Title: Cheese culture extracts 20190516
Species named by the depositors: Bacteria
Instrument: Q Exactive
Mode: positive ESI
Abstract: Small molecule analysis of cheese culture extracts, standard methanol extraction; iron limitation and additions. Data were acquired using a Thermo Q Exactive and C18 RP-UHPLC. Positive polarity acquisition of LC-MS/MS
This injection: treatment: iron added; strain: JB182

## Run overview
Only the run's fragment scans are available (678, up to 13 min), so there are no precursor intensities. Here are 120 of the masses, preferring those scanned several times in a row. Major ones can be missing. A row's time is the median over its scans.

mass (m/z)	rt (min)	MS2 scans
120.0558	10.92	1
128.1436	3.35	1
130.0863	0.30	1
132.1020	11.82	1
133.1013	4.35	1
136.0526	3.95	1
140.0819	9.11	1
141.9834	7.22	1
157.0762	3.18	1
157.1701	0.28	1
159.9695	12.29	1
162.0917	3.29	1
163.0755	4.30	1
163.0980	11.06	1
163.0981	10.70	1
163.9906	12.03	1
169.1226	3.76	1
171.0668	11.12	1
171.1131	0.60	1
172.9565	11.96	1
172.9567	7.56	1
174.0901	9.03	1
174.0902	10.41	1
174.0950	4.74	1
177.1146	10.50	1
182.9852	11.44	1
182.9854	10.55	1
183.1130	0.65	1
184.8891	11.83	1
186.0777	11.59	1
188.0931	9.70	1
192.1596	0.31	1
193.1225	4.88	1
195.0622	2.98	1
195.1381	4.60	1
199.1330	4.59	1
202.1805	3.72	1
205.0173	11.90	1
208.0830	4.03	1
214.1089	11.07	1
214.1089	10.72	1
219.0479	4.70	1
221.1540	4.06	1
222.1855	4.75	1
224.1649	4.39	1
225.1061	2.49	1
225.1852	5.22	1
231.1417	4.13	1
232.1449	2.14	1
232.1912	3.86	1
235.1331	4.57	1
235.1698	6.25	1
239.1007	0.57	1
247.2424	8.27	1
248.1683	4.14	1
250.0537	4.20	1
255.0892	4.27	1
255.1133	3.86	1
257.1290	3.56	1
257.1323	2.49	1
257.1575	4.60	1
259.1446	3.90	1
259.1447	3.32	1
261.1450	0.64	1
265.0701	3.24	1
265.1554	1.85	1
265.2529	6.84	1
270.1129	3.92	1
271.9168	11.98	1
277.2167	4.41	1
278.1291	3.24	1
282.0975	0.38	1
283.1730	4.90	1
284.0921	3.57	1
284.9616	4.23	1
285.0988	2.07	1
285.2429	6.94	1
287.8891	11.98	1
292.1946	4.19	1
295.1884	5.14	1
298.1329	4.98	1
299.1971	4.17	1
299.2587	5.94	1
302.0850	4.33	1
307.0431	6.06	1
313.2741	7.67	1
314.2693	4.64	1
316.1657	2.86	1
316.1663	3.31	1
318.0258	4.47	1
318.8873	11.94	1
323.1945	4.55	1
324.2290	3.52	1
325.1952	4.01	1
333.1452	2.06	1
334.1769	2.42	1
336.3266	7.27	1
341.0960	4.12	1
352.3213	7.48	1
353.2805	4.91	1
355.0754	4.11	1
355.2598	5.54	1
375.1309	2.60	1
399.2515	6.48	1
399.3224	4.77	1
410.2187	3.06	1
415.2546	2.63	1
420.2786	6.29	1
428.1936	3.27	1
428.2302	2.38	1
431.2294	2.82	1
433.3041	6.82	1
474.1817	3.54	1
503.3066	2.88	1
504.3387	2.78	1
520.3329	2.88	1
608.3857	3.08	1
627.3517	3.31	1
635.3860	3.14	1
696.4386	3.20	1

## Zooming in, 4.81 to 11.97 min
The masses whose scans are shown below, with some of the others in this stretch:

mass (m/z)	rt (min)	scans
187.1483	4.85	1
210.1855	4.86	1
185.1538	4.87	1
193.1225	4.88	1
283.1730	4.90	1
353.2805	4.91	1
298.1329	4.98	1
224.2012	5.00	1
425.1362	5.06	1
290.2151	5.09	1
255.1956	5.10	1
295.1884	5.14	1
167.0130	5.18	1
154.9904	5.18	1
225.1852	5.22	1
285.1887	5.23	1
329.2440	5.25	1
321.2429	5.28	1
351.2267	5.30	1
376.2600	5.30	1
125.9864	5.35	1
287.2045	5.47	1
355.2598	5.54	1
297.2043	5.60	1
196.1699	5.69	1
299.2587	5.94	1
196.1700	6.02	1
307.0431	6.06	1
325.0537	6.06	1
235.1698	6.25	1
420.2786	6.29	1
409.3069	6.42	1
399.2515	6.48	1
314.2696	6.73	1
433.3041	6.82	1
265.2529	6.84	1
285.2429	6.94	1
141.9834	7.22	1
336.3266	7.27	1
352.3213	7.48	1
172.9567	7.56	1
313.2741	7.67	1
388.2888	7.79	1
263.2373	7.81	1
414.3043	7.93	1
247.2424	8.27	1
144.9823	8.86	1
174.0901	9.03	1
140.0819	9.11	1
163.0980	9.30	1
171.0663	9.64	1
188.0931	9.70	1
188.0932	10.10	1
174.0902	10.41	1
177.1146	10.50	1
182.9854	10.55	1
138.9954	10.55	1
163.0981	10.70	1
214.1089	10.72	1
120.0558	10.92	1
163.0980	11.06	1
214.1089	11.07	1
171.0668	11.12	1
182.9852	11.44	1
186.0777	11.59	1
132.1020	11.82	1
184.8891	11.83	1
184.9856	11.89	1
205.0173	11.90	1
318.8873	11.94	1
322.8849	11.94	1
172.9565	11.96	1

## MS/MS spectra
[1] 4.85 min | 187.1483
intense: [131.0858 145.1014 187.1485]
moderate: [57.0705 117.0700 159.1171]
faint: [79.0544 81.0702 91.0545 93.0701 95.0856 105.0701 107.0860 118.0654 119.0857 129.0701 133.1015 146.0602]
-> The ion is C14H19+.
Peak assignments:
  187.1485: precursor
  159.1171: C12H15+
  145.1014: C11H13+
  133.1015: C10H13+
  131.0858: C10H11+
  119.0857: C9H11+
  117.0700: C9H9+
  105.0701: C8H9+
  93.0701: C7H9+
  91.0545: C7H7+
  57.0705: C4H9+

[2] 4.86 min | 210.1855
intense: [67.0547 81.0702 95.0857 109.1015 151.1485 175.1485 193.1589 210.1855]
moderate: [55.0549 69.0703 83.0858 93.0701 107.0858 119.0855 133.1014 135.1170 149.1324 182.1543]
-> The ion is C13H24NO+.
Peak assignments:
  210.1855: precursor
  193.1589: C13H21O+
  182.1543: C11H20NO+
  175.1485: C13H19+
  151.1485: C11H19+
  149.1324: C11H17+
  135.1170: C10H15+
  133.1014: C10H13+
  109.1015: C8H13+
  107.0858: C8H11+
  95.0857: C7H11+
  93.0701: C7H9+
  83.0858: C6H11+
  81.0702: C6H9+
  69.0703: C5H9+
  67.0547: C5H7+
  55.0549: C4H7+

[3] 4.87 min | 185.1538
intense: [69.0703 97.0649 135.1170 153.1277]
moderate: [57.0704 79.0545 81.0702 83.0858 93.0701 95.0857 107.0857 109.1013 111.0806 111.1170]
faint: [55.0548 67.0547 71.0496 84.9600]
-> The ion is C11H21O2+.
Peak assignments:
  153.1277: C10H17O+
  135.1170: C10H15+
  111.1170: C8H15+
  111.0806: C7H11O+
  109.1013: C8H13+
  107.0857: C8H11+
  97.0649: C6H9O+
  95.0857: C7H11+
  93.0701: C7H9+
  83.0858: C6H11+
  81.0702: C6H9+
  79.0545: C6H7+
  71.0496: C4H7O+
  69.0703: C5H9+
  67.0547: C5H7+
  57.0704: C4H9+
  55.0548: C4H7+

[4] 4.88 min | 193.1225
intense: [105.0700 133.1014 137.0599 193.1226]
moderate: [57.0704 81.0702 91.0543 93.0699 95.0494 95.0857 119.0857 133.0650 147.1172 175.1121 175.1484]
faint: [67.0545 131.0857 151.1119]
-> Likely Jasmonic acid, CCC=CCC1C(=O)CCC1CC(=O)O or a close isomer (C12H18O3, [M+H-H2O]+).
Peak assignments:
  193.1226: precursor
  175.1121: C12H15O+
  151.1119: C10H15O+
  147.1172: C11H15+
  137.0599: C8H9O2+
  133.1014: C10H13+
  133.0650: C9H9O+
  131.0857: C10H11+
  119.0857: C9H11+
  105.0700: C8H9+
  95.0857: C7H11+
  95.0494: C6H7O+
  93.0699: C7H9+
  91.0543: C7H7+
  81.0702: C6H9+
  67.0545: C5H7+
  57.0704: C4H9+
Chance of each structure for C12H18O3 [M+H-H2O]+:
  22% Jasmonic acid, CCC=CCC1C(=O)CCC1CC(=O)O
  78% something else

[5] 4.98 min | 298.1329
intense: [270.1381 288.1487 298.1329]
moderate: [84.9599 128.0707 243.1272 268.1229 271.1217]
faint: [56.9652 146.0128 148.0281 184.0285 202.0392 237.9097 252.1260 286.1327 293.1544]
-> Likely metal adduct ion.

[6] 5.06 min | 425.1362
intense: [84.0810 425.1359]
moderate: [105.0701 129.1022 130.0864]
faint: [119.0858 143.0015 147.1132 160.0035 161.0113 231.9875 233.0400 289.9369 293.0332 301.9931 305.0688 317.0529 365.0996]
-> By mass alone: 147.1132 C6H15N2O2+, 130.0864 C6H12NO2+, 129.1022 C6H13N2O+, 119.0858 C9H11+, 105.0701 C8H9+, 84.0810 C5H10N+. Often a marker: 84.0810 (lysine or pipecolate immonium); isomers are possible. Formula candidates: C17H26N2NaO7S+, score 0.11. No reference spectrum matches.

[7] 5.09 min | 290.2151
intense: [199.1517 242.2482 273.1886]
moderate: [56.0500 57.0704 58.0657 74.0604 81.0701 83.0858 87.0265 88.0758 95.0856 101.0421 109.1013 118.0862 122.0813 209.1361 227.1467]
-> Likely formula C15H31NO2S ([M+H]+, ion C15H32NO2S+).
Peak assignments:
  273.1886: C15H29O2S+
  242.2482: C15H32NO+
  227.1467: C13H23OS+
  209.1361: C13H21S+
  199.1517: C12H23S+
  118.0862: C5H12NO2+
  109.1013: C8H13+
  101.0421: C5H9S+
  95.0856: C7H11+
  88.0758: C4H10NO+
  87.0265: C4H7S+
  83.0858: C6H11+
  81.0701: C6H9+
  74.0604: C3H8NO+
  58.0657: C3H8N+
  57.0704: C4H9+
  56.0500: C3H6N+

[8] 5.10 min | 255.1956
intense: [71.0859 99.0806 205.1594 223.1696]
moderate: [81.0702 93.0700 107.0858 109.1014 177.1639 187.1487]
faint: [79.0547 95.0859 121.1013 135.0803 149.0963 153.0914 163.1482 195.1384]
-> Tentatively the lipid FA 14:2;O methyl ester (C15H26O3, [M+H]+).
Peak assignments:
  223.1696: C14H23O2+
  205.1594: C14H21O+
  195.1384: C12H19O2+
  187.1487: C14H19+
  177.1639: C13H21+
  163.1482: C12H19+
  153.0914: C9H13O2+
  135.0803: C9H11O+
  121.1013: C9H13+
  109.1014: C8H13+
  107.0858: C8H11+
  99.0806: C6H11O+
  95.0859: C7H11+
  93.0700: C7H9+
  81.0702: C6H9+
  79.0547: C6H7+
  71.0859: C5H11+

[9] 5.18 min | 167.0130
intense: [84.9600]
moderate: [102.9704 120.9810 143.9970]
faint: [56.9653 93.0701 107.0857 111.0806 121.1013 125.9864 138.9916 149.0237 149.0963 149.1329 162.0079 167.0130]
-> Likely inorganic or metal-containing ion.

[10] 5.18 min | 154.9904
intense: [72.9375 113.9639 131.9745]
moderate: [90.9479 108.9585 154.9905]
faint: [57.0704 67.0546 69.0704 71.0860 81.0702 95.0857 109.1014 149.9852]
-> Likely inorganic or metal-containing ion.

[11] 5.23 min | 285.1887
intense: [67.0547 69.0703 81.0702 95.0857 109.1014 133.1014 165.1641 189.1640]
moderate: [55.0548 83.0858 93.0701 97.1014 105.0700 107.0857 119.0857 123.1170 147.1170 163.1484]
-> Ion formula probably C16H29O2S+. Another ion of the same compound would help confirm this.
Peak assignments:
  189.1640: C14H21+
  165.1641: C12H21+
  163.1484: C12H19+
  147.1170: C11H15+
  133.1014: C10H13+
  123.1170: C9H15+
  119.0857: C9H11+
  109.1014: C8H13+
  107.0857: C8H11+
  105.0700: C8H9+
  97.1014: C7H13+
  95.0857: C7H11+
  93.0701: C7H9+
  83.0858: C6H11+
  81.0702: C6H9+
  69.0703: C5H9+
  67.0547: C5H7+
  55.0548: C4H7+

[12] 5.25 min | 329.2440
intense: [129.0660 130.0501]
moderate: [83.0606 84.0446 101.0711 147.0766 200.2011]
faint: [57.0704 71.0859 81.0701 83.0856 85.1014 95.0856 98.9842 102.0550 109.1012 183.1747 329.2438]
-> [M+H]+ of C17H32N2O4; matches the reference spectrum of CCCCCCCCCCCC(=O)NC(CCC(N)=O)C(=O)O. Branching and double-bond position are not determined by this spectrum.
Peak assignments:
  329.2438: precursor
  200.2011: C12H26NO+
  183.1747: C12H23O+
  147.0766: C5H11N2O3+
  130.0501: C5H8NO3+
  129.0660: C5H9N2O2+
  109.1012: C8H13+
  102.0550: C4H8NO2+
  101.0711: C4H9N2O+
  95.0856: C7H11+
  85.1014: C6H13+
  84.0446: C4H6NO+
  83.0856: C6H11+
  83.0606: C4H7N2+
  81.0701: C6H9+
  71.0859: C5H11+
  57.0704: C4H9+

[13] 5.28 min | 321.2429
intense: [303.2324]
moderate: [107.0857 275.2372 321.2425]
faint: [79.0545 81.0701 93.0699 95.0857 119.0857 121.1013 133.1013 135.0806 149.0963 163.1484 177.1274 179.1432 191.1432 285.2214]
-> Tentatively 12,15-Epoxy-13,14-dimethyloctadeca-12,14,16-trienoic acid, CC=Cc1oc(CCCCCCCCCCC(=O)O)c(C)c1C or a related isomer (C20H32O3, [M+H]+).
Peak assignments:
  321.2425: precursor
  303.2324: C20H31O2+
  285.2214: C20H29O+
  275.2372: C19H31O+
  191.1432: C13H19O+
  179.1432: C12H19O+
  149.0963: C10H13O+
  135.0806: C9H11O+
  107.0857: C8H11+
  95.0857: C7H11+
  79.0545: C6H7+

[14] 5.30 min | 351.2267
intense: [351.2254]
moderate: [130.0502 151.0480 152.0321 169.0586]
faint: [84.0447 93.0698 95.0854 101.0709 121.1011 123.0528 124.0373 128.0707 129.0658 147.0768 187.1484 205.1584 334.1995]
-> Elutes with scan 12, and together they fit one molecule, C17H32N2O4, as [M+H]+ there and [M+Na]+ here. Without that clue: Tentatively 5-amino-2-(dodecanoylamino)-5-oxopentanoic acid, CCCCCCCCCCCC(=O)NC(CCC(N)=O)C(=O)O or a related isomer (C17H32N2O4, [M+Na]+).
Peak assignments:
  351.2254: precursor
  334.1995: C17H29NNaO4+
  205.1584: C14H21O+
  187.1484: C14H19+
  169.0586: C5H10N2NaO3+
  152.0321: C5H7NNaO3+
  151.0480: C5H8N2NaO2+
  147.0768: C5H11N2O3+
  130.0502: C5H8NO3+
  129.0658: C5H9N2O2+
  128.0707: C6H10NO2+
  124.0373: C4H7NNaO2+
  123.0528: C4H8N2NaO+
  121.1011: C9H13+
  101.0709: C4H9N2O+
  95.0854: C7H11+
  93.0698: C7H9+
  84.0447: C4H6NO+

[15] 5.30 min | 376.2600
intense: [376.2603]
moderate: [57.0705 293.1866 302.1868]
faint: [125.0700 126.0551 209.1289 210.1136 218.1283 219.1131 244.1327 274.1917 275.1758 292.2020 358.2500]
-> Likely CC(C)(C)C(=O)Nc1cc(NC(=O)C(C)(C)C)cc(NC(=O)C(C)(C)C)c1 (C21H33N3O3, [M+H]+). Likely class: Benzene and substituted derivatives.
Peak assignments:
  376.2603: precursor
  358.2500: C21H32N3O2+
  302.1868: C17H24N3O2+
  293.1866: C16H25N2O3+
  292.2020: C16H26N3O2+
  275.1758: C16H23N2O2+
  274.1917: C16H24N3O+
  244.1327: C15H18NO2+
  219.1131: C12H15N2O2+
  218.1283: C12H16N3O+
  210.1136: C11H16NO3+
  209.1289: C11H17N2O2+
  126.0551: C6H8NO2+
  57.0705: C4H9+
Chance of each structure for C21H33N3O3 [M+H]+:
  75% CC(C)(C)C(=O)Nc1cc(NC(=O)C(C)(C)C)cc(NC(=O)C(C)(C)C)c1
  25% something else

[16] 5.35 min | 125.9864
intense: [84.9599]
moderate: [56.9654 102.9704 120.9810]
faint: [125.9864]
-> Reads as calcium adduct ion (CaC3H4NO2+).

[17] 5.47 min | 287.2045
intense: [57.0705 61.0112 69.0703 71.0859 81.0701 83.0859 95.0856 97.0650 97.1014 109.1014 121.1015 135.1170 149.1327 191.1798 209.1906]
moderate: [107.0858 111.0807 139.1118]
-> Ion formula probably C16H31O2S+. Another ion of the same compound would help confirm this.
Peak assignments:
  209.1906: C14H25O+
  191.1798: C14H23+
  149.1327: C11H17+
  139.1118: C9H15O+
  135.1170: C10H15+
  121.1015: C9H13+
  111.0807: C7H11O+
  109.1014: C8H13+
  107.0858: C8H11+
  97.1014: C7H13+
  97.0650: C6H9O+
  95.0856: C7H11+
  83.0859: C6H11+
  81.0701: C6H9+
  71.0859: C5H11+
  69.0703: C5H9+
  61.0112: C2H5S+
  57.0705: C4H9+

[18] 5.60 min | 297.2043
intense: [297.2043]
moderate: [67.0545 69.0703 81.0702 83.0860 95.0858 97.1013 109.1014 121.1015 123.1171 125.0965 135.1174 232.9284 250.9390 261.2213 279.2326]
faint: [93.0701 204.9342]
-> By mass alone: 109.1014 C8H13+, 97.1013 C7H13+, 95.0858 C7H11+, 93.0701 C7H9+, 83.0860 C6H11+, 81.0702 C6H9+, 69.0703 C5H9+, 67.0545 C5H7+. No formula scored well. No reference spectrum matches.

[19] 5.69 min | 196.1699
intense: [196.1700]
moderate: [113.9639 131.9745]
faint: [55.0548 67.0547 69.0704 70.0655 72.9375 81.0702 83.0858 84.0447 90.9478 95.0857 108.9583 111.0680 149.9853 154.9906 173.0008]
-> Ion formula probably C12H22NO+.

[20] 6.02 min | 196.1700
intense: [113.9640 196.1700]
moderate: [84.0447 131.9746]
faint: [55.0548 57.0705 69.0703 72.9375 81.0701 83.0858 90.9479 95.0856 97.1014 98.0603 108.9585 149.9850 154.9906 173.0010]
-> Ion formula probably C12H22NO+.

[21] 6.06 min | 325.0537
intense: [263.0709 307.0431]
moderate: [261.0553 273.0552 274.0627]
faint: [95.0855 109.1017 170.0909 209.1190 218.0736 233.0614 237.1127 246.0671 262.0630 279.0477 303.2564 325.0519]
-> Ion formula probably C18H13O4S+.
Peak assignments:
  325.0519: precursor
  307.0431: C18H11O3S+
  279.0477: C17H11O2S+
  274.0627: C18H10O3+•
  263.0709: C17H11O3+
  261.0553: C17H9O3+

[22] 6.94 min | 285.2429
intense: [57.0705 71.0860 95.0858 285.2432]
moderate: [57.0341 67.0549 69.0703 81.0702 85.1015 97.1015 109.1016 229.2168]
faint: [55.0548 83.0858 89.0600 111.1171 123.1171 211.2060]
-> Likely formula C17H34O4 ([M+H-H2O]+, ion C17H33O3+). Likely class: Glycerolipids.
Peak assignments:
  285.2432: precursor
  229.2168: C14H29O2+
  211.2060: C14H27O+
  123.1171: C9H15+
  111.1171: C8H15+
  109.1016: C8H13+
  97.1015: C7H13+
  95.0858: C7H11+
  85.1015: C6H13+
  83.0858: C6H11+
  81.0702: C6H9+
  71.0860: C5H11+
  69.0703: C5H9+
  67.0549: C5H7+
  57.0705: C4H9+
  57.0341: C3H5O+
  55.0548: C4H7+

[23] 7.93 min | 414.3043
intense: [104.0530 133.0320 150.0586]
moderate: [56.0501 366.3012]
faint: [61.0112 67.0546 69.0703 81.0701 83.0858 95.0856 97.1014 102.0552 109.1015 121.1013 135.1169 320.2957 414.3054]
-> Probably FA 18:1 amide of methionine, C23H43NO3S, as [M+H]+.
Peak assignments:
  414.3054: precursor
  366.3012: C22H40NO3+
  150.0586: C5H12NO2S+
  133.0320: C5H9O2S+
  104.0530: C4H10NS+
  102.0552: C4H8NO2+
  61.0112: C2H5S+
  56.0501: C3H6N+

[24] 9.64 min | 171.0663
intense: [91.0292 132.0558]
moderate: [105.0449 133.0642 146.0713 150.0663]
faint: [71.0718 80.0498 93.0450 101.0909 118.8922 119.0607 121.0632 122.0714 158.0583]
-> Formula candidates: C9H7N4+, score 0.54. If right, neutral C9H6N4, [M+H]+. If C9H7N4+: fragments: 132.0558 C7H6N3+, 105.0449 C6H5N2+, 91.0292 C5H3N2+. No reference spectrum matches.

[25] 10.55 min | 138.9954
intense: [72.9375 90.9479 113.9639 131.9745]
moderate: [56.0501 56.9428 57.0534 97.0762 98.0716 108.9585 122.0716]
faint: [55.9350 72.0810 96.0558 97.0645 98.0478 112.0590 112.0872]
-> Likely inorganic or metal-containing ion.

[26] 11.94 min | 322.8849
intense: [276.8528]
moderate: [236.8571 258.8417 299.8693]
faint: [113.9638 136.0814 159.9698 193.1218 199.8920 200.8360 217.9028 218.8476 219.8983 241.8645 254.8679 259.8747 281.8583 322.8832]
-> Likely inorganic or metal-containing ion.

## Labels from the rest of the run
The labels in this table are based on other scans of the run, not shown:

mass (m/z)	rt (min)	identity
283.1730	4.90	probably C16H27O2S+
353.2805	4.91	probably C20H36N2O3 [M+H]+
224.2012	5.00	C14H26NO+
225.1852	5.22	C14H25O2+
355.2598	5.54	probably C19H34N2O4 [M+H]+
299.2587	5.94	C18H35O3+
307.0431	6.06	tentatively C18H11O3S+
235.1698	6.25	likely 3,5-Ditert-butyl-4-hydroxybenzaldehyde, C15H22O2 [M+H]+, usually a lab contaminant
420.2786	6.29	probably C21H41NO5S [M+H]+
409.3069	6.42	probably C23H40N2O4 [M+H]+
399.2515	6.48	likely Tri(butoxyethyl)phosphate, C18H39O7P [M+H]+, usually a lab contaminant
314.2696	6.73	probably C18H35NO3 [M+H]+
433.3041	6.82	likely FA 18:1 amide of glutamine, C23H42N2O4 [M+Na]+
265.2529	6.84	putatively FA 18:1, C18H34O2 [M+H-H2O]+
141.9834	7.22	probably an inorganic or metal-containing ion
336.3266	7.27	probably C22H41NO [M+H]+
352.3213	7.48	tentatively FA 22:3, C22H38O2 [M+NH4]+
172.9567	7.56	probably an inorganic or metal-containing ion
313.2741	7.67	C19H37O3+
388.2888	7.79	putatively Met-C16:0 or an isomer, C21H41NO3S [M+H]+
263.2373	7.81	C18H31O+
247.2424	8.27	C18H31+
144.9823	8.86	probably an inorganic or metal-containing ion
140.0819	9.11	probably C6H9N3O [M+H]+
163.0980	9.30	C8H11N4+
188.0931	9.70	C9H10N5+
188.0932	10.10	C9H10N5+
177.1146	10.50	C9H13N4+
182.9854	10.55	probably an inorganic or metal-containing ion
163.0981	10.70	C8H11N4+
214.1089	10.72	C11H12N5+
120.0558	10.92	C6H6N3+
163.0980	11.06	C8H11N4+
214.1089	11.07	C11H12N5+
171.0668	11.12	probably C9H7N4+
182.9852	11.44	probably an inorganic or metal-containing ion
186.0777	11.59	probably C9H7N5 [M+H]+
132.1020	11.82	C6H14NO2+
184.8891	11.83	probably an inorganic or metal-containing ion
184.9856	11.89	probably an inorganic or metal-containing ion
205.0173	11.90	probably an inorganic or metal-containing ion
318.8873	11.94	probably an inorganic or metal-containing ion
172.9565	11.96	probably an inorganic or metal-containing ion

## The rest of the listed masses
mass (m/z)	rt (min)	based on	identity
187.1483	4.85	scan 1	C14H19+
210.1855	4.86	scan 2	C13H24NO+
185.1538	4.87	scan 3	C11H21O2+
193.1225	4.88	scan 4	likely Jasmonic acid or an isomer, C12H18O3 [M+H-H2O]+
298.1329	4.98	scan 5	probably a metal adduct ion
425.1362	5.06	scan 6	unknown
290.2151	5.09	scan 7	probably C15H31NO2S [M+H]+
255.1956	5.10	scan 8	tentatively FA 14:2;O methyl ester, C15H26O3 [M+H]+
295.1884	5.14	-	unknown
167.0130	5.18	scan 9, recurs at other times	probably an inorganic or metal-containing ion (perhaps background, or a peak's tail)
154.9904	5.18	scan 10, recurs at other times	probably an inorganic or metal-containing ion (perhaps background, or a peak's tail)
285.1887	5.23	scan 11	tentatively C16H29O2S+
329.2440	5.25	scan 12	putatively CCCCCCCCCCCC(=O)NC(CCC(N)=O)C(=O)O or an isomer, C17H32N2O4 [M+H]+
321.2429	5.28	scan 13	tentatively 12,15-Epoxy-13,14-dimethyloctadeca-12,14,16-trienoic acid or an isomer, C20H32O3 [M+H]+
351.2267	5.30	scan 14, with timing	tentatively 5-amino-2-(dodecanoylamino)-5-oxopentanoic acid or an isomer, C17H32N2O4 [M+Na]+, though it may just be [M+Na]+ of the molecule that gives 329.2440 (putatively CCCCCCCCCCCC(=O)NC(CCC(N)=O)C(=O)O or an isomer)
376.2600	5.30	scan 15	likely CC(C)(C)C(=O)Nc1cc(NC(=O)C(C)(C)C)cc(NC(=O)C(C)(C)C)c1, C21H33N3O3 [M+H]+, usually a lab contaminant
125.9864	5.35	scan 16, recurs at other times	probably a calcium adduct ion (perhaps background, or a peak's tail)
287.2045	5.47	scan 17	tentatively C16H31O2S+
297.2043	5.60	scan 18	unknown
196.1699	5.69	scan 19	tentatively C12H22NO+
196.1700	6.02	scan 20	tentatively C12H22NO+
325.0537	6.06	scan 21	tentatively C18H13O4S+
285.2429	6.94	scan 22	probably C17H34O4 [M+H-H2O]+
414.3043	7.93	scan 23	likely FA 18:1 amide of methionine, C23H43NO3S [M+H]+
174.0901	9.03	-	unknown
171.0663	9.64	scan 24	unknown
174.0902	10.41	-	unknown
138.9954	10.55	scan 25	probably an inorganic or metal-containing ion
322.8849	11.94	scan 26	probably an inorganic or metal-containing ion